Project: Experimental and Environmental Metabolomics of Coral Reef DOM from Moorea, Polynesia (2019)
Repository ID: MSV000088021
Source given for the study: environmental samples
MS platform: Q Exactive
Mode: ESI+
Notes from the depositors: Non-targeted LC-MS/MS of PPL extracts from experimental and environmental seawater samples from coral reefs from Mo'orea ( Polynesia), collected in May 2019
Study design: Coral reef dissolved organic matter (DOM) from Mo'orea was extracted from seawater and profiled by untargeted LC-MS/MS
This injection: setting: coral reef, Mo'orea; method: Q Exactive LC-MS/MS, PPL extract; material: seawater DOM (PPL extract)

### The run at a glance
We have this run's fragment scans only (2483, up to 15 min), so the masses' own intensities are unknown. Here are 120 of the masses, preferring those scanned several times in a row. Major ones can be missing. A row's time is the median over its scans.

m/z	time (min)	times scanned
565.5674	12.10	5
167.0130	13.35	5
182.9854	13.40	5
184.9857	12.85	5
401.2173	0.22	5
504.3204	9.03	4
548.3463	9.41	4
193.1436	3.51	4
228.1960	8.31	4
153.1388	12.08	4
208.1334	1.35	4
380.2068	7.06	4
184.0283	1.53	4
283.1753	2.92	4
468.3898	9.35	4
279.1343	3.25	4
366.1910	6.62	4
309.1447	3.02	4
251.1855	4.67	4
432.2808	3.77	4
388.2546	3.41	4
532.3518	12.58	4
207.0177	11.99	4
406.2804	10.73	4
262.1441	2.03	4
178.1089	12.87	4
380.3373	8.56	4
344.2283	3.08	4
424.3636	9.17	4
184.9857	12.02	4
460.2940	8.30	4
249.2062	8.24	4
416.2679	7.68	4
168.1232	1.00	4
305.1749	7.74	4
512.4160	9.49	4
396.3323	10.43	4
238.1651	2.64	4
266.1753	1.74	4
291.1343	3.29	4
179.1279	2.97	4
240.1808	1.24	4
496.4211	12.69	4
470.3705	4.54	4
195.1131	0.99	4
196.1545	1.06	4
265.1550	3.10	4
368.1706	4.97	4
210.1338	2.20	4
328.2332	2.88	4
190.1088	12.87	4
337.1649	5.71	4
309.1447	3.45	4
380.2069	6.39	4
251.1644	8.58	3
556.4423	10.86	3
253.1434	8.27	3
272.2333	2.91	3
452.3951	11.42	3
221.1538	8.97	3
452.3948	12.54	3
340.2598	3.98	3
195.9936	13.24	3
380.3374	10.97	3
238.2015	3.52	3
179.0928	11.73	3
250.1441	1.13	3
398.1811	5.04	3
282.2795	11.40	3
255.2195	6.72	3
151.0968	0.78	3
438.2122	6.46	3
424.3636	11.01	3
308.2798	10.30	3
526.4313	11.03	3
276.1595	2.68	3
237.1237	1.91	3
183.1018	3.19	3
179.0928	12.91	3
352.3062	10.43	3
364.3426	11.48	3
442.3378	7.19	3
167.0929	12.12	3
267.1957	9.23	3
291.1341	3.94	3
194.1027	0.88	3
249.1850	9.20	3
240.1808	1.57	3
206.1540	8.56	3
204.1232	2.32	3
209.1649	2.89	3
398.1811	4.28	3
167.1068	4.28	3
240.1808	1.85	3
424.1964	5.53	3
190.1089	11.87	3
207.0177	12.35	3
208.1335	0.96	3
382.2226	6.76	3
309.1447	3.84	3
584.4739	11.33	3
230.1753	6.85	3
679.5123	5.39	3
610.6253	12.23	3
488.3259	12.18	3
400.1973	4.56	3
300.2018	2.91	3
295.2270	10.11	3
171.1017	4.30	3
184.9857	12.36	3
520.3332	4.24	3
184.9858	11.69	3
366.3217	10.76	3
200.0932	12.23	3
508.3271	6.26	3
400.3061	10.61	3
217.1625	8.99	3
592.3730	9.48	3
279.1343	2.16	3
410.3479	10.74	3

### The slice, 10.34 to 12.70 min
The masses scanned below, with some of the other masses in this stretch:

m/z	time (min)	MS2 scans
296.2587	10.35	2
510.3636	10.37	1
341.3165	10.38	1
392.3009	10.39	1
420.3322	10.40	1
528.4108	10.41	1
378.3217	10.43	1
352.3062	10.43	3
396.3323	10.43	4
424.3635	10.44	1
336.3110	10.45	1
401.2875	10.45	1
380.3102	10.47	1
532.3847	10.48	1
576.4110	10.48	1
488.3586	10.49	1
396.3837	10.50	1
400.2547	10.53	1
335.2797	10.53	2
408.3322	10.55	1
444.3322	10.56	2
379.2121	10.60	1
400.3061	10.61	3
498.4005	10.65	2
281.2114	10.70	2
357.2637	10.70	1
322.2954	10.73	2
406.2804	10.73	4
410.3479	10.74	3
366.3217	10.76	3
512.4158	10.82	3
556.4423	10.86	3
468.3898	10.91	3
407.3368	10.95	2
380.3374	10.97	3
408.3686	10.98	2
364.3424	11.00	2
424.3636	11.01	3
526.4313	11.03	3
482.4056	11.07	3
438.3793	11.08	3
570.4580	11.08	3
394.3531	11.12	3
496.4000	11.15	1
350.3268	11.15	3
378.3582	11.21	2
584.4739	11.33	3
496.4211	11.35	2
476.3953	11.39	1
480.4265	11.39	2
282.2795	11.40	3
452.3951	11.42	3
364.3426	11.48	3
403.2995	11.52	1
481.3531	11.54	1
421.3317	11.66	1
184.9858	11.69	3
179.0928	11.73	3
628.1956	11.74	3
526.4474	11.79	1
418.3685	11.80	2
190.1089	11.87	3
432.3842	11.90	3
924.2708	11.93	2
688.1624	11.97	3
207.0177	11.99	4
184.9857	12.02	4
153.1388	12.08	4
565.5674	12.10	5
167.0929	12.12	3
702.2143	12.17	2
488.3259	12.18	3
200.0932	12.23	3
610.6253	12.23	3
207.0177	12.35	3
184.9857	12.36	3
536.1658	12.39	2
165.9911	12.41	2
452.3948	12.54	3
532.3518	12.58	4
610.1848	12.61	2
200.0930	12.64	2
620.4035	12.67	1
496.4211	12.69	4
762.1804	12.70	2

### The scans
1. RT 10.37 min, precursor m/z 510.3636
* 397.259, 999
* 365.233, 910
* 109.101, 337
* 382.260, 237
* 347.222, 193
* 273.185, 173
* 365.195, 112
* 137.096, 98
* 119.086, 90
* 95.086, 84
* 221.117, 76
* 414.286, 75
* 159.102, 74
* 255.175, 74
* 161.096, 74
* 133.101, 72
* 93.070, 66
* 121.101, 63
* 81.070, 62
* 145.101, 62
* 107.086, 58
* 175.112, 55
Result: Fragments with one fitting formula: 159.102 C8H15O3+, 145.101 C11H13+, 137.096 C9H13O+, 133.101 C10H13+, 119.086 C9H11+, 109.101 C8H13+, 107.086 C8H11+, 95.086 C7H11+, 93.070 C7H9+, 81.070 C6H9+. Candidate ion formulas, none certain: C25H52NO9+, score 0.20. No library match.

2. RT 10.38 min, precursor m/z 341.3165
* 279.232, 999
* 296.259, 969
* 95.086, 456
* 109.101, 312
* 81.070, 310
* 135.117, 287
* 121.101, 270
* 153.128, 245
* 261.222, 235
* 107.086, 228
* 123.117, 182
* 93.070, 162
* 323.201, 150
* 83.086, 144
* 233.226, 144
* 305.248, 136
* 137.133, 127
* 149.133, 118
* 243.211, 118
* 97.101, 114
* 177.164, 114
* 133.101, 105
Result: Tentative composition C20H41N2O2+. Another ion of the same compound would help confirm this. (p = 0.76).
Peak assignments: 296.259 = C18H34NO2+; 233.226 = C17H29+; 177.164 = C13H21+; 153.128 = C10H17O+; 149.133 = C11H17+; 137.133 = C10H17+; 135.117 = C10H15+; 133.101 = C10H13+; 123.117 = C9H15+; 109.101 = C8H13+; 107.086 = C8H11+; 97.101 = C7H13+; 95.086 = C7H11+; 93.070 = C7H9+; 83.086 = C6H11+; 81.070 = C6H9+

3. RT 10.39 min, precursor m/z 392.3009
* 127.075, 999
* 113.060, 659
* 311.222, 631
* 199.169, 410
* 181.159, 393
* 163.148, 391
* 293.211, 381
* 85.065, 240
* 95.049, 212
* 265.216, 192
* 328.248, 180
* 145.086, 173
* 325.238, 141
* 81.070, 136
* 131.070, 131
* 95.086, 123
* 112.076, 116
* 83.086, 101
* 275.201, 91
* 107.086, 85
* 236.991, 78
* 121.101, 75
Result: Likely formula C20H38O6 ([M+NH4]+, ion C20H42NO6+). (p = 0.99).
Peak assignments: 328.248 = C18H34NO4+; 325.238 = C19H33O4+; 311.222 = C18H31O4+; 293.211 = C18H29O3+; 275.201 = C18H27O2+; 265.216 = C17H29O2+; 199.169 = C12H23O2+; 181.159 = C12H21O+; 163.148 = C12H19+; 145.086 = C7H13O3+; 131.070 = C6H11O3+; 127.075 = C7H11O2+; 113.060 = C6H9O2+; 107.086 = C8H11+; 95.086 = C7H11+; 95.049 = C6H7O+; 85.065 = C5H9O+; 83.086 = C6H11+; 81.070 = C6H9+

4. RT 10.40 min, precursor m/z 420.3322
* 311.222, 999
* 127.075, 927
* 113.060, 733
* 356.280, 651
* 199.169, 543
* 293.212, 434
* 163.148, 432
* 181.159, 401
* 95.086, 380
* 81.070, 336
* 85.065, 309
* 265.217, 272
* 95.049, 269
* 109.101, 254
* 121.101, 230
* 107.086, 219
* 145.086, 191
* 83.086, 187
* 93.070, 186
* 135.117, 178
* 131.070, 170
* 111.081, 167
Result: Tentative composition C22H46NO6+. (p = 0.56).
Peak assignments: 356.280 = C20H38NO4+; 199.169 = C12H23O2+; 181.159 = C12H21O+; 163.148 = C12H19+; 145.086 = C7H13O3+; 135.117 = C10H15+; 131.070 = C6H11O3+; 127.075 = C7H11O2+; 113.060 = C6H9O2+; 111.081 = C7H11O+; 109.101 = C8H13+; 107.086 = C8H11+; 95.086 = C7H11+; 95.049 = C6H7O+; 93.070 = C7H9+; 85.065 = C5H9O+; 83.086 = C6H11+; 81.070 = C6H9+

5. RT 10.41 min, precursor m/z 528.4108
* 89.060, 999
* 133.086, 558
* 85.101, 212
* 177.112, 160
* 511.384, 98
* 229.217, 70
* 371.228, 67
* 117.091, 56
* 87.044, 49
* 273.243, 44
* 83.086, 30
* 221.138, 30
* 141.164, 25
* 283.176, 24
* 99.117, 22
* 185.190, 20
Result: [M+NH4]+ of C26H54O9; a weak lead is CCCCCCCCCCOCCOCCOCCOCCOCCOCCOCCOCCO or something close to it. (p = 0.70). Likely class: Organooxygen compounds.
Peak assignments: 511.384 = C26H55O9+; 371.228 = C16H35O9+; 273.243 = C16H33O3+; 229.217 = C14H29O2+; 177.112 = C8H17O4+; 133.086 = C6H13O3+; 117.091 = C6H13O2+; 89.060 = C4H9O2+; 87.044 = C4H7O2+; 85.101 = C6H13+

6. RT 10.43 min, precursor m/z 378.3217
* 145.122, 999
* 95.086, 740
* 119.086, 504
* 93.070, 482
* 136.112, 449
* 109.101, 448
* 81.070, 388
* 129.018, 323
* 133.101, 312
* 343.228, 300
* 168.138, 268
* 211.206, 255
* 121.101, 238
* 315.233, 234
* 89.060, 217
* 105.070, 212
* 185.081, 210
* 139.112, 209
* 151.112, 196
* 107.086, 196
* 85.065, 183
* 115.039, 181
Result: Ion formula C20H44NO5+; adduct and structure open. This scan alone may not settle the call. (p = 0.97).
Peak assignments: 168.138 = C10H18NO+; 151.112 = C10H15O+; 145.122 = C8H17O2+; 139.112 = C9H15O+; 133.101 = C10H13+; 119.086 = C9H11+; 115.039 = C5H7O3+; 109.101 = C8H13+; 107.086 = C8H11+; 105.070 = C8H9+; 95.086 = C7H11+; 93.070 = C7H9+; 85.065 = C5H9O+; 81.070 = C6H9+

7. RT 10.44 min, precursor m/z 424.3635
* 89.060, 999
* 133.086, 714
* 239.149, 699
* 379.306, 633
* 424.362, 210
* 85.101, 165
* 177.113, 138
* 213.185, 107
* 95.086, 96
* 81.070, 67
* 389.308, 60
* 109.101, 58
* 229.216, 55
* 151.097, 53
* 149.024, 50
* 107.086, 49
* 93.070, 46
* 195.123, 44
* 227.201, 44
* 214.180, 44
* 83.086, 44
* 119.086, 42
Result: [M+NH4]+ of C22H46O6; a weak lead is Laureth-5, CCCCCCCCCCCCOCCOCCOCCOCCOCCO or something close to it. (p = 0.68). Likely class: Organooxygen compounds.
Peak assignments: 424.362 = C22H50NO6+ (precursor); 379.306 = C20H43O6+; 239.149 = C10H23O6+; 229.216 = C14H29O2+; 227.201 = C14H27O2+; 214.180 = C12H24NO2+; 213.185 = C13H25O2+; 195.123 = C8H19O5+; 151.097 = C6H15O4+; 119.086 = C9H11+; 109.101 = C8H13+; 107.086 = C8H11+; 95.086 = C7H11+; 93.070 = C7H9+; 85.101 = C6H13+; 83.086 = C6H11+; 81.070 = C6H9+

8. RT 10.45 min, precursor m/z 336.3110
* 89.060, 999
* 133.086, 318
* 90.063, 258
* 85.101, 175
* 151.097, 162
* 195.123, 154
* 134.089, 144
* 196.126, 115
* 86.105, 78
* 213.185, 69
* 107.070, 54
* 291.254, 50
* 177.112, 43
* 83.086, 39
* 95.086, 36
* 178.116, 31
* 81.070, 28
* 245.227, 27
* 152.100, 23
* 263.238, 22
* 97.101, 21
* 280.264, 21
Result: [M+NH4]+ of C18H38O4; probably Triethylene Glycol Monododecyl Ether, CCCCCCCCCCCCOCCOCCOCCO or a near isomer. (p = 0.78).
Peak assignments: 291.254 = C16H35O4+; 151.097 = C6H15O4+; 107.070 = C4H11O3+; 85.101 = C6H13+
Ranked candidates for C18H38O4 [M+NH4]+: Triethylene Glycol Monododecyl Ether, CCCCCCCCCCCCOCCOCCOCCO: 0.31; other: 0.69

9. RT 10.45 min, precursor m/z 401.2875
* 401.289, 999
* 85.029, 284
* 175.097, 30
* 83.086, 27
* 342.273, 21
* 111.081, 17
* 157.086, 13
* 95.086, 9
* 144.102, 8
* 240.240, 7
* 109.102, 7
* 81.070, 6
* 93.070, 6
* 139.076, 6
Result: [M+Na]+ of C20H42O6; a weak lead is 2-[2-[2-[2-(2-decoxyethoxy)ethoxy]ethoxy]ethoxy]ethanol, CCCCCCCCCCOCCOCCOCCOCCOCCO or something close to it. (p = 0.56). Likely class: Organooxygen compounds. Another ion of the same compound would help confirm this.
Peak assignments: 401.289 = C20H42NaO6+ (precursor); 175.097 = C8H15O4+; 157.086 = C8H13O3+; 111.081 = C7H11O+; 85.029 = C4H5O2+; 83.086 = C6H11+

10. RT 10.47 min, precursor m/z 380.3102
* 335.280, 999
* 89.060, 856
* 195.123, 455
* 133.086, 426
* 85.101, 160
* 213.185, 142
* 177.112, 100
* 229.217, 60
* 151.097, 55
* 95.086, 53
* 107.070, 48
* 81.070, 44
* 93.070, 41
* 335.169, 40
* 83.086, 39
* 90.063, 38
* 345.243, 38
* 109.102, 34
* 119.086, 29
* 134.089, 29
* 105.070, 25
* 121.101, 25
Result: Fragments with one fitting formula: 151.097 C6H15O4+, 133.086 C6H13O3+, 95.086 C7H11+, 89.060 C4H9O2+, 85.101 C6H13+. No formula scored well. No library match.

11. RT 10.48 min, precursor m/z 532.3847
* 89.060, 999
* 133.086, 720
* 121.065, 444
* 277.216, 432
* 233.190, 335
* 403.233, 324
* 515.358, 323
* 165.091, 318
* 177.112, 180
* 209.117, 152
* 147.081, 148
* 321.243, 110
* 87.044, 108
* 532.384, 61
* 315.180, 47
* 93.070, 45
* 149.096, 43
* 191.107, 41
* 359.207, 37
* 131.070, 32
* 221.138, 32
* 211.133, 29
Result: [M+NH4]+ of C28H50O8, probably CC(C)(C)CC(C)(C)c1ccc(OCCOCCOCCOCCOCCOCCOCCO)cc1. (p = 0.74). Likely class: Benzene and substituted derivatives.
Peak assignments: 532.384 = C28H54NO8+ (precursor); 515.358 = C28H51O8+; 403.233 = C20H35O8+ from *c1ccc(OCCOCCOCCOCCOCCOCCOCCO)cc1; 315.180 = C16H27O6+; 277.216 = C18H29O2+ from *CCOCCOc1ccc(C(C)(C)CC(C)(C)C)cc1; 233.190 = C16H25O+ from *CCOc1ccc(C(C)(C)CC(C)(C)C)cc1; 209.117 = C12H17O3+; 191.107 = C12H15O2+; 165.091 = C10H13O2+; 149.096 = C10H13O+; 147.081 = C10H11O+; 121.065 = C8H9O+; 93.070 = C7H9+; 87.044 = C4H7O2+
Ranked candidates for C28H50O8 [M+NH4]+: CC(C)(C)CC(C)(C)c1ccc(OCCOCCOCCOCCOCCOCCOCCO)cc1: 0.74; other: 0.26

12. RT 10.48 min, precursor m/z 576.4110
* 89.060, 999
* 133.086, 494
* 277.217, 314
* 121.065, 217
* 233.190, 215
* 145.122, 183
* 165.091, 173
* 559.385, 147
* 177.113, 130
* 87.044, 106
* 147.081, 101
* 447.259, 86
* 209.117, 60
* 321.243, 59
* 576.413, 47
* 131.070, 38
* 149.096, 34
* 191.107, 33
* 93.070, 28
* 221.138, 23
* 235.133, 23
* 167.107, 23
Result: [M+NH4]+ of C30H54O9; best candidate, uncertain: Anapoe-X-114, CC(C)(C)CC(C)(C)c1ccc(OCCOCCOCCOCCOCCOCCOCCOCCO)cc1. (p = 0.53).
Peak assignments: 576.413 = C30H58NO9+ (precursor); 559.385 = C30H55O9+; 447.259 = C22H39O9+; 277.217 = C18H29O2+; 233.190 = C16H25O+; 209.117 = C12H17O3+; 177.113 = C8H17O4+; 165.091 = C10H13O2+; 147.081 = C10H11O+; 145.122 = C8H17O2+; 133.086 = C6H13O3+; 121.065 = C8H9O+; 89.060 = C4H9O2+; 87.044 = C4H7O2+
Ranked candidates for C30H54O9 [M+NH4]+: Anapoe-X-114, CC(C)(C)CC(C)(C)c1ccc(OCCOCCOCCOCCOCCOCCOCCOCCO)cc1: 0.53; CCCCCCCCc1ccc(OCCOCCOCCOCCOCCOCCOCCOCCO)cc1: 0.11; other: 0.36

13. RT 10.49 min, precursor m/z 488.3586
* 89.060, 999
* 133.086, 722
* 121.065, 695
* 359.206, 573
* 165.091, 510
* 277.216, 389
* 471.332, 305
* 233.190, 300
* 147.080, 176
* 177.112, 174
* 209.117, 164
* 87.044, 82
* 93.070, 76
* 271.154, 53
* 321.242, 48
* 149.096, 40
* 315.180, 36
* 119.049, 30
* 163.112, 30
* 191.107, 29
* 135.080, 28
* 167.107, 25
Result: [M+NH4]+ of C26H46O7, probably CC(C)(C)CC(C)(C)c1ccc(OCCOCCOCCOCCOCCOCCO)cc1. (p = 0.78). Likely class: Benzene and substituted derivatives.
Peak assignments: 471.332 = C26H47O7+; 359.206 = C18H31O7+ from *c1ccc(OCCOCCOCCOCCOCCOCCO)cc1; 271.154 = C14H23O5+; 233.190 = C16H25O+ from *CCOc1ccc(C(C)(C)CC(C)(C)C)cc1; 209.117 = C12H17O3+; 165.091 = C10H13O2+; 147.080 = C10H11O+; 121.065 = C8H9O+; 93.070 = C7H9+; 87.044 = C4H7O2+
Ranked candidates for C26H46O7 [M+NH4]+: CC(C)(C)CC(C)(C)c1ccc(OCCOCCOCCOCCOCCOCCO)cc1: 0.78; other: 0.22

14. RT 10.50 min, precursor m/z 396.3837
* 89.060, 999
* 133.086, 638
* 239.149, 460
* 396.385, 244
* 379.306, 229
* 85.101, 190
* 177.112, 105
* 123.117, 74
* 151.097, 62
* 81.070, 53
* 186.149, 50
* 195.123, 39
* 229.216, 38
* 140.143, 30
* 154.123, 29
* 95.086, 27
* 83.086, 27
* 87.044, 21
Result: Tentative composition C25H50NO2+.

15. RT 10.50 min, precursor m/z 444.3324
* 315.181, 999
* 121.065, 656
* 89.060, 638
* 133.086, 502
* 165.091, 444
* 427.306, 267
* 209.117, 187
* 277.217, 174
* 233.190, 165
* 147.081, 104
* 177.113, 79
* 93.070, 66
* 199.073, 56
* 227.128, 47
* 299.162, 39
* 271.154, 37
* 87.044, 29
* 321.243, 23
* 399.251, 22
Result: [M+NH4]+ of C24H42O6, probably CC(C)(C)CC(C)(C)c1ccc(OCCOCCOCCOCCOCCO)cc1. (p = 0.76). Likely class: Benzene and substituted derivatives.
Peak assignments: 427.306 = C24H43O6+; 315.181 = C16H27O6+ from *c1ccc(OCCOCCOCCOCCOCCO)cc1; 233.190 = C16H25O+ from *CCOc1ccc(C(C)(C)CC(C)(C)C)cc1; 227.128 = C12H19O4+; 209.117 = C12H17O3+; 165.091 = C10H13O2+; 147.081 = C10H11O+; 121.065 = C8H9O+; 93.070 = C7H9+
Ranked candidates for C24H42O6 [M+NH4]+: CC(C)(C)CC(C)(C)c1ccc(OCCOCCOCCOCCOCCO)cc1: 0.76; other: 0.24

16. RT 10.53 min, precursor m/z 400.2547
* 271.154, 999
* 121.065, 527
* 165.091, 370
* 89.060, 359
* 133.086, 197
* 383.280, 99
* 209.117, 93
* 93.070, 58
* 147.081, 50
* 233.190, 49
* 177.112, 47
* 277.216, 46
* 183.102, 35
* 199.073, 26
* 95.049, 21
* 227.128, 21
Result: Tentative composition C18H40O7P+. What was isolated is the M+1 isotope of that ion. (p = 0.81)

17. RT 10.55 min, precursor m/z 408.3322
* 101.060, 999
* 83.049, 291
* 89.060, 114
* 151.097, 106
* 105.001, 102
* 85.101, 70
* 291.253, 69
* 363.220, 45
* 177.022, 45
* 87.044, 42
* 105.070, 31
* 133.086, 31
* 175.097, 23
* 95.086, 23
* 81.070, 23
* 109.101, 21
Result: Likely formula C21H42O6 ([M+NH4]+, ion C21H46NO6+). (p = 0.96).
Peak assignments: 291.253 = C16H35O4+; 151.097 = C6H15O4+; 101.060 = C5H9O2+; 87.044 = C4H7O2+; 85.101 = C6H13+; 83.049 = C5H7O+

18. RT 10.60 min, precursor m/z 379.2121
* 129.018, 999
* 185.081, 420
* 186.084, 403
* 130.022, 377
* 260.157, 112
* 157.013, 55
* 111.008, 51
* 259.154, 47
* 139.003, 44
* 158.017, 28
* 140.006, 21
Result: Fragments with one fitting formula: 157.013 C6H5O5+, 129.018 C5H5O4+, 111.008 C5H3O3+. No formula scored well. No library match.

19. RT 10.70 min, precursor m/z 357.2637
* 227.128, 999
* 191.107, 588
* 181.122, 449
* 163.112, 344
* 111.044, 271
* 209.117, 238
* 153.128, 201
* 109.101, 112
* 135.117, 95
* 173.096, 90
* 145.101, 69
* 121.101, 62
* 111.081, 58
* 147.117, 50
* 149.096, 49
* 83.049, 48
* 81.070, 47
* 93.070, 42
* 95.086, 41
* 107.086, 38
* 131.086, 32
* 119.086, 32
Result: Likely formula C20H36O5 ([M+H]+, ion C20H37O5+). (p = 0.99).
Peak assignments: 227.128 = C12H19O4+; 191.107 = C12H15O2+; 181.122 = C11H17O2+; 173.096 = C12H13O+; 163.112 = C11H15O+; 153.128 = C10H17O+; 149.096 = C10H13O+; 147.117 = C11H15+; 145.101 = C11H13+; 135.117 = C10H15+; 111.081 = C7H11O+; 111.044 = C6H7O2+; 109.101 = C8H13+; 95.086 = C7H11+; 93.070 = C7H9+; 83.049 = C5H7O+; 81.070 = C6H9+

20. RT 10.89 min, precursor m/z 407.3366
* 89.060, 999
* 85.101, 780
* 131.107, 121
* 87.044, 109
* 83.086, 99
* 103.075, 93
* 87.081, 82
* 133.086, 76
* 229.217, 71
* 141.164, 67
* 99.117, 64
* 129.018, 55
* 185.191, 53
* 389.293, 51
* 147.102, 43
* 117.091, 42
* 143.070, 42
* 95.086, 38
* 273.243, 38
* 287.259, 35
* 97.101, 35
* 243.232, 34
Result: Likely formula C22H46O6 ([M+H]+, ion C22H47O6+). (p = 0.98). Likely class: Organooxygen compounds.
Peak assignments: 229.217 = C14H29O2+; 185.191 = C12H25O+; 147.102 = C7H15O3+; 143.070 = C7H11O3+; 141.164 = C10H21+; 131.107 = C7H15O2+; 117.091 = C6H13O2+; 103.075 = C5H11O2+; 99.117 = C7H15+; 87.081 = C5H11O+; 87.044 = C4H7O2+; 85.101 = C6H13+; 83.086 = C6H11+

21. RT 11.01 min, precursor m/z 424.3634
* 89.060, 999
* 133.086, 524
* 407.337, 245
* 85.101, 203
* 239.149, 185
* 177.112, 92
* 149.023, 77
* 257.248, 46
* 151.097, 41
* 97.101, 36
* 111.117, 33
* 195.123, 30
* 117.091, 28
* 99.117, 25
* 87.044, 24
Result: Elutes with scan 20, and together they fit one molecule, C22H46O6, as [M+H]+ there and [M+NH4]+ here. [M+NH4]+ of C22H46O6; probably Laureth-5, CCCCCCCCCCCCOCCOCCOCCOCCOCCO or a near isomer. (p = 0.82). Likely class: Organooxygen compounds.
Peak assignments: 407.337 = C22H47O6+; 239.149 = C10H23O6+; 151.097 = C6H15O4+; 85.101 = C6H13+

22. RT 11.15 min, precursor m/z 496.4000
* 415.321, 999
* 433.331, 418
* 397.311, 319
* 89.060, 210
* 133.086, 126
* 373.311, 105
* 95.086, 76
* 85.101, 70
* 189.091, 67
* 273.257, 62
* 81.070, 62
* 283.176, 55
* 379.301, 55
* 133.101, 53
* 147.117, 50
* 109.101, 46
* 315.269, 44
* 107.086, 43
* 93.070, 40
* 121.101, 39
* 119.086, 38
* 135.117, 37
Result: Likely formula C29H50O5 ([M+NH4]+, ion C29H54NO5+). (p = 0.97).
Peak assignments: 433.331 = C27H45O4+; 415.321 = C27H43O3+; 397.311 = C27H41O2+; 379.301 = C27H39O+; 273.257 = C20H33+; 189.091 = C12H13O2+; 147.117 = C11H15+; 133.101 = C10H13+; 109.101 = C8H13+; 107.086 = C8H11+; 95.086 = C7H11+; 93.070 = C7H9+; 85.101 = C6H13+; 81.070 = C6H9+

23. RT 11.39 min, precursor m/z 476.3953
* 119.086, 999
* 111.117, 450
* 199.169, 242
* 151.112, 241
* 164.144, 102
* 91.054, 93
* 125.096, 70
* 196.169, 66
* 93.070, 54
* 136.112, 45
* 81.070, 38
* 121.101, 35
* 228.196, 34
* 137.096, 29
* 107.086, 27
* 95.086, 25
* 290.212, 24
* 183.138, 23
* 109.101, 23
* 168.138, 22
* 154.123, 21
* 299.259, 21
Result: Ion formula C26H54NO6+; adduct and structure open. Another ion of the same compound would help confirm this. (p = 0.92).
Peak assignments: 199.169 = C12H23O2+; 196.169 = C12H22NO+; 164.144 = C11H18N+; 151.112 = C10H15O+; 136.112 = C9H14N+; 125.096 = C8H13O+; 119.086 = C9H11+; 111.117 = C8H15+; 93.070 = C7H9+; 91.054 = C7H7+

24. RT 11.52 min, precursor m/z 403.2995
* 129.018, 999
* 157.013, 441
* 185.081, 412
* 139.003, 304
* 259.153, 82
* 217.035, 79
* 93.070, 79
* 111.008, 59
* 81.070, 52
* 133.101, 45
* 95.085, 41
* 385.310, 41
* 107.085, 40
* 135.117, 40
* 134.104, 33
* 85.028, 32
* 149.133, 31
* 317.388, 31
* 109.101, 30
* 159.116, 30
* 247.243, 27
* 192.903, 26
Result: Tentative composition C29H39O+. Another ion of the same compound would help confirm this. Much of the strong signal is not assigned to this ion.

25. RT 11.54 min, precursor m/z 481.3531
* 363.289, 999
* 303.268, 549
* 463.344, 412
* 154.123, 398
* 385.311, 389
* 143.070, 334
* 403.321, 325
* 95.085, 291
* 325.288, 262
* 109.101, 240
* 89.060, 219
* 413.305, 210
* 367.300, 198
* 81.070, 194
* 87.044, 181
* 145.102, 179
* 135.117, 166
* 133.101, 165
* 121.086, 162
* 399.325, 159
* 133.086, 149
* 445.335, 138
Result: Ion formula C28H49O6+; adduct and structure open. (p = 0.92).
Peak assignments: 463.344 = C28H47O5+; 413.305 = C27H41O3+; 403.321 = C26H43O3+; 385.311 = C26H41O2+; 367.300 = C26H39O+; 363.289 = C23H39O3+; 303.268 = C21H35O+; 145.102 = C11H13+; 143.070 = C7H11O3+; 135.117 = C10H15+; 133.101 = C10H13+; 109.101 = C8H13+; 95.085 = C7H11+; 87.044 = C4H7O2+; 81.070 = C6H9+

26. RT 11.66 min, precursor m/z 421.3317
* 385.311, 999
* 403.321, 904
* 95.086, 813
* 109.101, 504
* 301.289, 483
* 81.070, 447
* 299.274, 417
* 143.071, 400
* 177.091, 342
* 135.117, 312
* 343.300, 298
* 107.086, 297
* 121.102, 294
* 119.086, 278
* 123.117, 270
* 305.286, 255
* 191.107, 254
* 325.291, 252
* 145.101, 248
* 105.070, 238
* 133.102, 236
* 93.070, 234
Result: Ion formula C26H45O4+; adduct and structure open. (p = 1.00).
Peak assignments: 403.321 = C26H43O3+; 385.311 = C26H41O2+; 343.300 = C24H39O+; 301.289 = C22H37+; 299.274 = C22H35+; 191.107 = C12H15O2+; 177.091 = C11H13O2+; 145.101 = C11H13+; 143.071 = C7H11O3+; 135.117 = C10H15+; 133.102 = C10H13+; 123.117 = C9H15+; 119.086 = C9H11+; 109.101 = C8H13+; 107.086 = C8H11+; 105.070 = C8H9+; 95.086 = C7H11+; 93.070 = C7H9+; 81.070 = C6H9+

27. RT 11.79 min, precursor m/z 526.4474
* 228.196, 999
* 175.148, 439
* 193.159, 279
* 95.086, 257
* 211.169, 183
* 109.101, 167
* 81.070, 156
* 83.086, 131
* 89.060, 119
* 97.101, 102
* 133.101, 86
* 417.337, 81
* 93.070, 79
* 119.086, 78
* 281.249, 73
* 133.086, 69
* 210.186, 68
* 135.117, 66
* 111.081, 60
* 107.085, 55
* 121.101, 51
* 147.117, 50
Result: Formula only (level 4): ion C31H60NO5+; adduct uncertain.
Peak assignments: 281.249 = C18H33O2+; 228.196 = C13H26NO2+; 211.169 = C13H23O2+; 210.186 = C13H24NO+; 193.159 = C13H21O+; 175.148 = C13H19+; 147.117 = C11H15+; 135.117 = C10H15+; 133.101 = C10H13+; 119.086 = C9H11+; 111.081 = C7H11O+; 109.101 = C8H13+; 107.085 = C8H11+; 97.101 = C7H13+; 95.086 = C7H11+; 93.070 = C7H9+; 83.086 = C6H11+; 81.070 = C6H9+

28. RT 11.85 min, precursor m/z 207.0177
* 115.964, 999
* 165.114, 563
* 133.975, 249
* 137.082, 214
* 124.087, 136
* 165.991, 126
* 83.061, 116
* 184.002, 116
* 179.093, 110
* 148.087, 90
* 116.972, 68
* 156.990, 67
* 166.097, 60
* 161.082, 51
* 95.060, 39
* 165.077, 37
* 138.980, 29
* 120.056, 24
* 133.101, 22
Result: Fragments with one fitting formula: 83.061 C4H7N2+. No formula scored well. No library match.

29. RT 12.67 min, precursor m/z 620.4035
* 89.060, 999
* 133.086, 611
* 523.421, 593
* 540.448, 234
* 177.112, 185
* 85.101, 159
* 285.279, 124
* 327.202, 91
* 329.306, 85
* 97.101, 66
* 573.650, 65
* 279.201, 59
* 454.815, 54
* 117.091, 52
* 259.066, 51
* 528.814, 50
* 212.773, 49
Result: [M+NH4]+ of C28H58O11S; a weak lead is CCCCCCCCCCCCCCOCCOCCOCCOCCOCCOCCOCCOS(=O)(=O)O or something close to it. (p = 0.52). Likely class: Organic sulfuric acids and derivatives.
Peak assignments: 523.421 = C28H59O8+; 329.306 = C20H41O3+; 327.202 = C14H31O8+; 285.279 = C18H37O2+; 259.066 = C7H15O10+; 177.112 = C8H17O4+; 133.086 = C6H13O3+; 117.091 = C6H13O2+; 97.101 = C7H13+; 89.060 = C4H9O2+; 85.101 = C6H13+
Ranked candidates for C28H58O11S [M+NH4]+: CCCCCCCCCCCCCCOCCOCCOCCOCCOCCOCCOCCOS(=O)(=O)O: 0.42; other: 0.58

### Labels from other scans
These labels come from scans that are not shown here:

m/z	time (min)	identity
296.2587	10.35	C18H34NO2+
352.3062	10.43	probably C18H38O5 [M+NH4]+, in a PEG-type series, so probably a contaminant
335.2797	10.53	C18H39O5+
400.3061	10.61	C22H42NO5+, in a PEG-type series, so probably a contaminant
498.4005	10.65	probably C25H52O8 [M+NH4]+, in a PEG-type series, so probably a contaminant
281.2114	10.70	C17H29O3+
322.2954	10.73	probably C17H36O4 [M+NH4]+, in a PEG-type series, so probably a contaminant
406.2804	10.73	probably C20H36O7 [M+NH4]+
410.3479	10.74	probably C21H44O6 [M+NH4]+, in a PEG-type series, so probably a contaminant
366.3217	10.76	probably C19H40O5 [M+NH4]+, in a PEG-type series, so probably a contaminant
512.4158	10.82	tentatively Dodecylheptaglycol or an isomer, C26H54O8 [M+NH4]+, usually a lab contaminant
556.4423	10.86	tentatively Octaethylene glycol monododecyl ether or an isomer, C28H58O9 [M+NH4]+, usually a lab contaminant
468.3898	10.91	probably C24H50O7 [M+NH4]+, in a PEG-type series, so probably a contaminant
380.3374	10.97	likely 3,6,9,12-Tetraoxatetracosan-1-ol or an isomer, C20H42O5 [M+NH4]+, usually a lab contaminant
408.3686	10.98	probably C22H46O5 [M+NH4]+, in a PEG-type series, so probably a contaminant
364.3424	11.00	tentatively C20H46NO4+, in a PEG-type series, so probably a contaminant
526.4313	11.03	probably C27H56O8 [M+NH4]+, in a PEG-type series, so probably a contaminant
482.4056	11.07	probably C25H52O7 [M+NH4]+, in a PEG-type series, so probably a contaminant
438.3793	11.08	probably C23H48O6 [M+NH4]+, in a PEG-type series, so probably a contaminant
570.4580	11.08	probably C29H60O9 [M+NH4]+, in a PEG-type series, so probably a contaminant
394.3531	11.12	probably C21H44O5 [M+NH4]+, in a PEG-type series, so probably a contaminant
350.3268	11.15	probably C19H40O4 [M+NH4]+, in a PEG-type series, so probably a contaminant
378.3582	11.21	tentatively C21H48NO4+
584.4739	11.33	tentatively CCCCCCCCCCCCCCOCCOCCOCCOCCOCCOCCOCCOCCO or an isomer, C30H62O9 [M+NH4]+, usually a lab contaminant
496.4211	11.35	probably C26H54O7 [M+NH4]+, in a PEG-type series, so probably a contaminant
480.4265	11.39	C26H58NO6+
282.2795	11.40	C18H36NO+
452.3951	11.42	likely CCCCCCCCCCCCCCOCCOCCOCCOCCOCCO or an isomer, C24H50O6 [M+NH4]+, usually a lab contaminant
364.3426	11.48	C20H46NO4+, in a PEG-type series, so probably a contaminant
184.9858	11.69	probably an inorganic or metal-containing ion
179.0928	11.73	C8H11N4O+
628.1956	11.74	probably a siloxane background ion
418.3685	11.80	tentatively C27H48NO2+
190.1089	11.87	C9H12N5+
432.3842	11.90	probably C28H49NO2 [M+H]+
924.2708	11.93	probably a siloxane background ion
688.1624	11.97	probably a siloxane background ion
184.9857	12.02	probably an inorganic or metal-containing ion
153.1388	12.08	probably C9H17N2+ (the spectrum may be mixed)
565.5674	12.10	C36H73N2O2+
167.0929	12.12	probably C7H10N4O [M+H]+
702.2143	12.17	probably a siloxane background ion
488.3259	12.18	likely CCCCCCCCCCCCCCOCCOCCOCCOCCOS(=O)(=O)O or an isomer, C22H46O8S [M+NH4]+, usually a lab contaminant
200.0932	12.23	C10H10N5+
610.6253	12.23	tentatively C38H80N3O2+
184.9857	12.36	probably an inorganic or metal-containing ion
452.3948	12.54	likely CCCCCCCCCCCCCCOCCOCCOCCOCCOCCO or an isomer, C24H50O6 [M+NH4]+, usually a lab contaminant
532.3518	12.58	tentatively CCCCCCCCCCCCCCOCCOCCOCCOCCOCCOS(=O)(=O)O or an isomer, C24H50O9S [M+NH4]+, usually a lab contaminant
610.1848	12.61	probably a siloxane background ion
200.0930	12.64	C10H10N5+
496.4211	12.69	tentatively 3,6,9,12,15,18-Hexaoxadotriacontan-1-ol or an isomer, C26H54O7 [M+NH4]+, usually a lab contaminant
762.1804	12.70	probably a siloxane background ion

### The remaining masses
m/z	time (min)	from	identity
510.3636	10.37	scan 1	no label
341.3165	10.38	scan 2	tentatively C20H41N2O2+
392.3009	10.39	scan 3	probably C20H38O6 [M+NH4]+
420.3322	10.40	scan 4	tentatively C22H46NO6+
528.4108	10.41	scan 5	tentatively CCCCCCCCCCOCCOCCOCCOCCOCCOCCOCCOCCO or an isomer, C26H54O9 [M+NH4]+, usually a lab contaminant
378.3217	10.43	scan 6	probably C20H44NO5+
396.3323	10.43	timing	probably [M+NH4]+ of the molecule that gives 401.2875 (C20H42O6), usually a lab contaminant
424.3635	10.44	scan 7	tentatively Laureth-5 or an isomer, C22H46O6 [M+NH4]+, usually a lab contaminant
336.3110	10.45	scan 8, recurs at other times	likely Triethylene Glycol Monododecyl Ether or an isomer, C18H38O4 [M+NH4]+, usually a lab contaminant (perhaps background, or a peak's tail)
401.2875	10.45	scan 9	tentatively 2-[2-[2-[2-(2-decoxyethoxy)ethoxy]ethoxy]ethoxy]ethanol or an isomer, C20H42O6 [M+Na]+, usually a lab contaminant
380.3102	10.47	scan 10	no label
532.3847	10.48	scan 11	likely CC(C)(C)CC(C)(C)c1ccc(OCCOCCOCCOCCOCCOCCOCCO)cc1, C28H50O8 [M+NH4]+, usually a lab contaminant
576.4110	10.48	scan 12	tentatively Anapoe-X-114, C30H54O9 [M+NH4]+, usually a lab contaminant
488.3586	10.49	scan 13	likely CC(C)(C)CC(C)(C)c1ccc(OCCOCCOCCOCCOCCOCCO)cc1, C26H46O7 [M+NH4]+, usually a lab contaminant
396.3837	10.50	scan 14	tentatively C25H50NO2+
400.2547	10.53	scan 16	perhaps an isotope peak of C18H40O7P+
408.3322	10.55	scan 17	probably C21H42O6 [M+NH4]+
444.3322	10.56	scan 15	likely CC(C)(C)CC(C)(C)c1ccc(OCCOCCOCCOCCOCCO)cc1, C24H42O6 [M+NH4]+, usually a lab contaminant
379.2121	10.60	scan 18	no label
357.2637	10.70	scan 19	probably C20H36O5 [M+H]+
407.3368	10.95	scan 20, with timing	probably [M+H]+ of the molecule that gives 424.3636 (likely Laureth-5 or an isomer), usually a lab contaminant
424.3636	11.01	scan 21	likely Laureth-5 or an isomer, C22H46O6 [M+NH4]+, usually a lab contaminant
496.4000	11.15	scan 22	probably C29H50O5 [M+NH4]+
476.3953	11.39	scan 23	probably C26H54NO6+
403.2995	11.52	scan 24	tentatively C29H39O+ (the spectrum may be mixed)
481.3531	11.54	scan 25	C28H49O6+
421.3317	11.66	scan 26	C26H45O4+
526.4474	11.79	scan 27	C31H60NO5+
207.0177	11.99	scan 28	no label
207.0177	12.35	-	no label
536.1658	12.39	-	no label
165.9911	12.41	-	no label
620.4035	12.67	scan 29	tentatively CCCCCCCCCCCCCCOCCOCCOCCOCCOCCOCCOCCOS(=O)(=O)O or an isomer, C28H58O11S [M+NH4]+, usually a lab contaminant

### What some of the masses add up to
- At 10.45 min, 2 masses probably come from one molecule, tentatively 2-[2-[2-[2-(2-decoxyethoxy)ethoxy]ethoxy]ethoxy]ethanol or an isomer (C20H42O6), usually a lab contaminant: 401.2875 [M+Na]+ and 396.3323 [M+NH4]+.
- At 11.01 min, 2 masses probably come from one molecule, likely Laureth-5 or an isomer (C22H46O6), usually a lab contaminant: 424.3636 [M+NH4]+ and 407.3368 [M+H]+.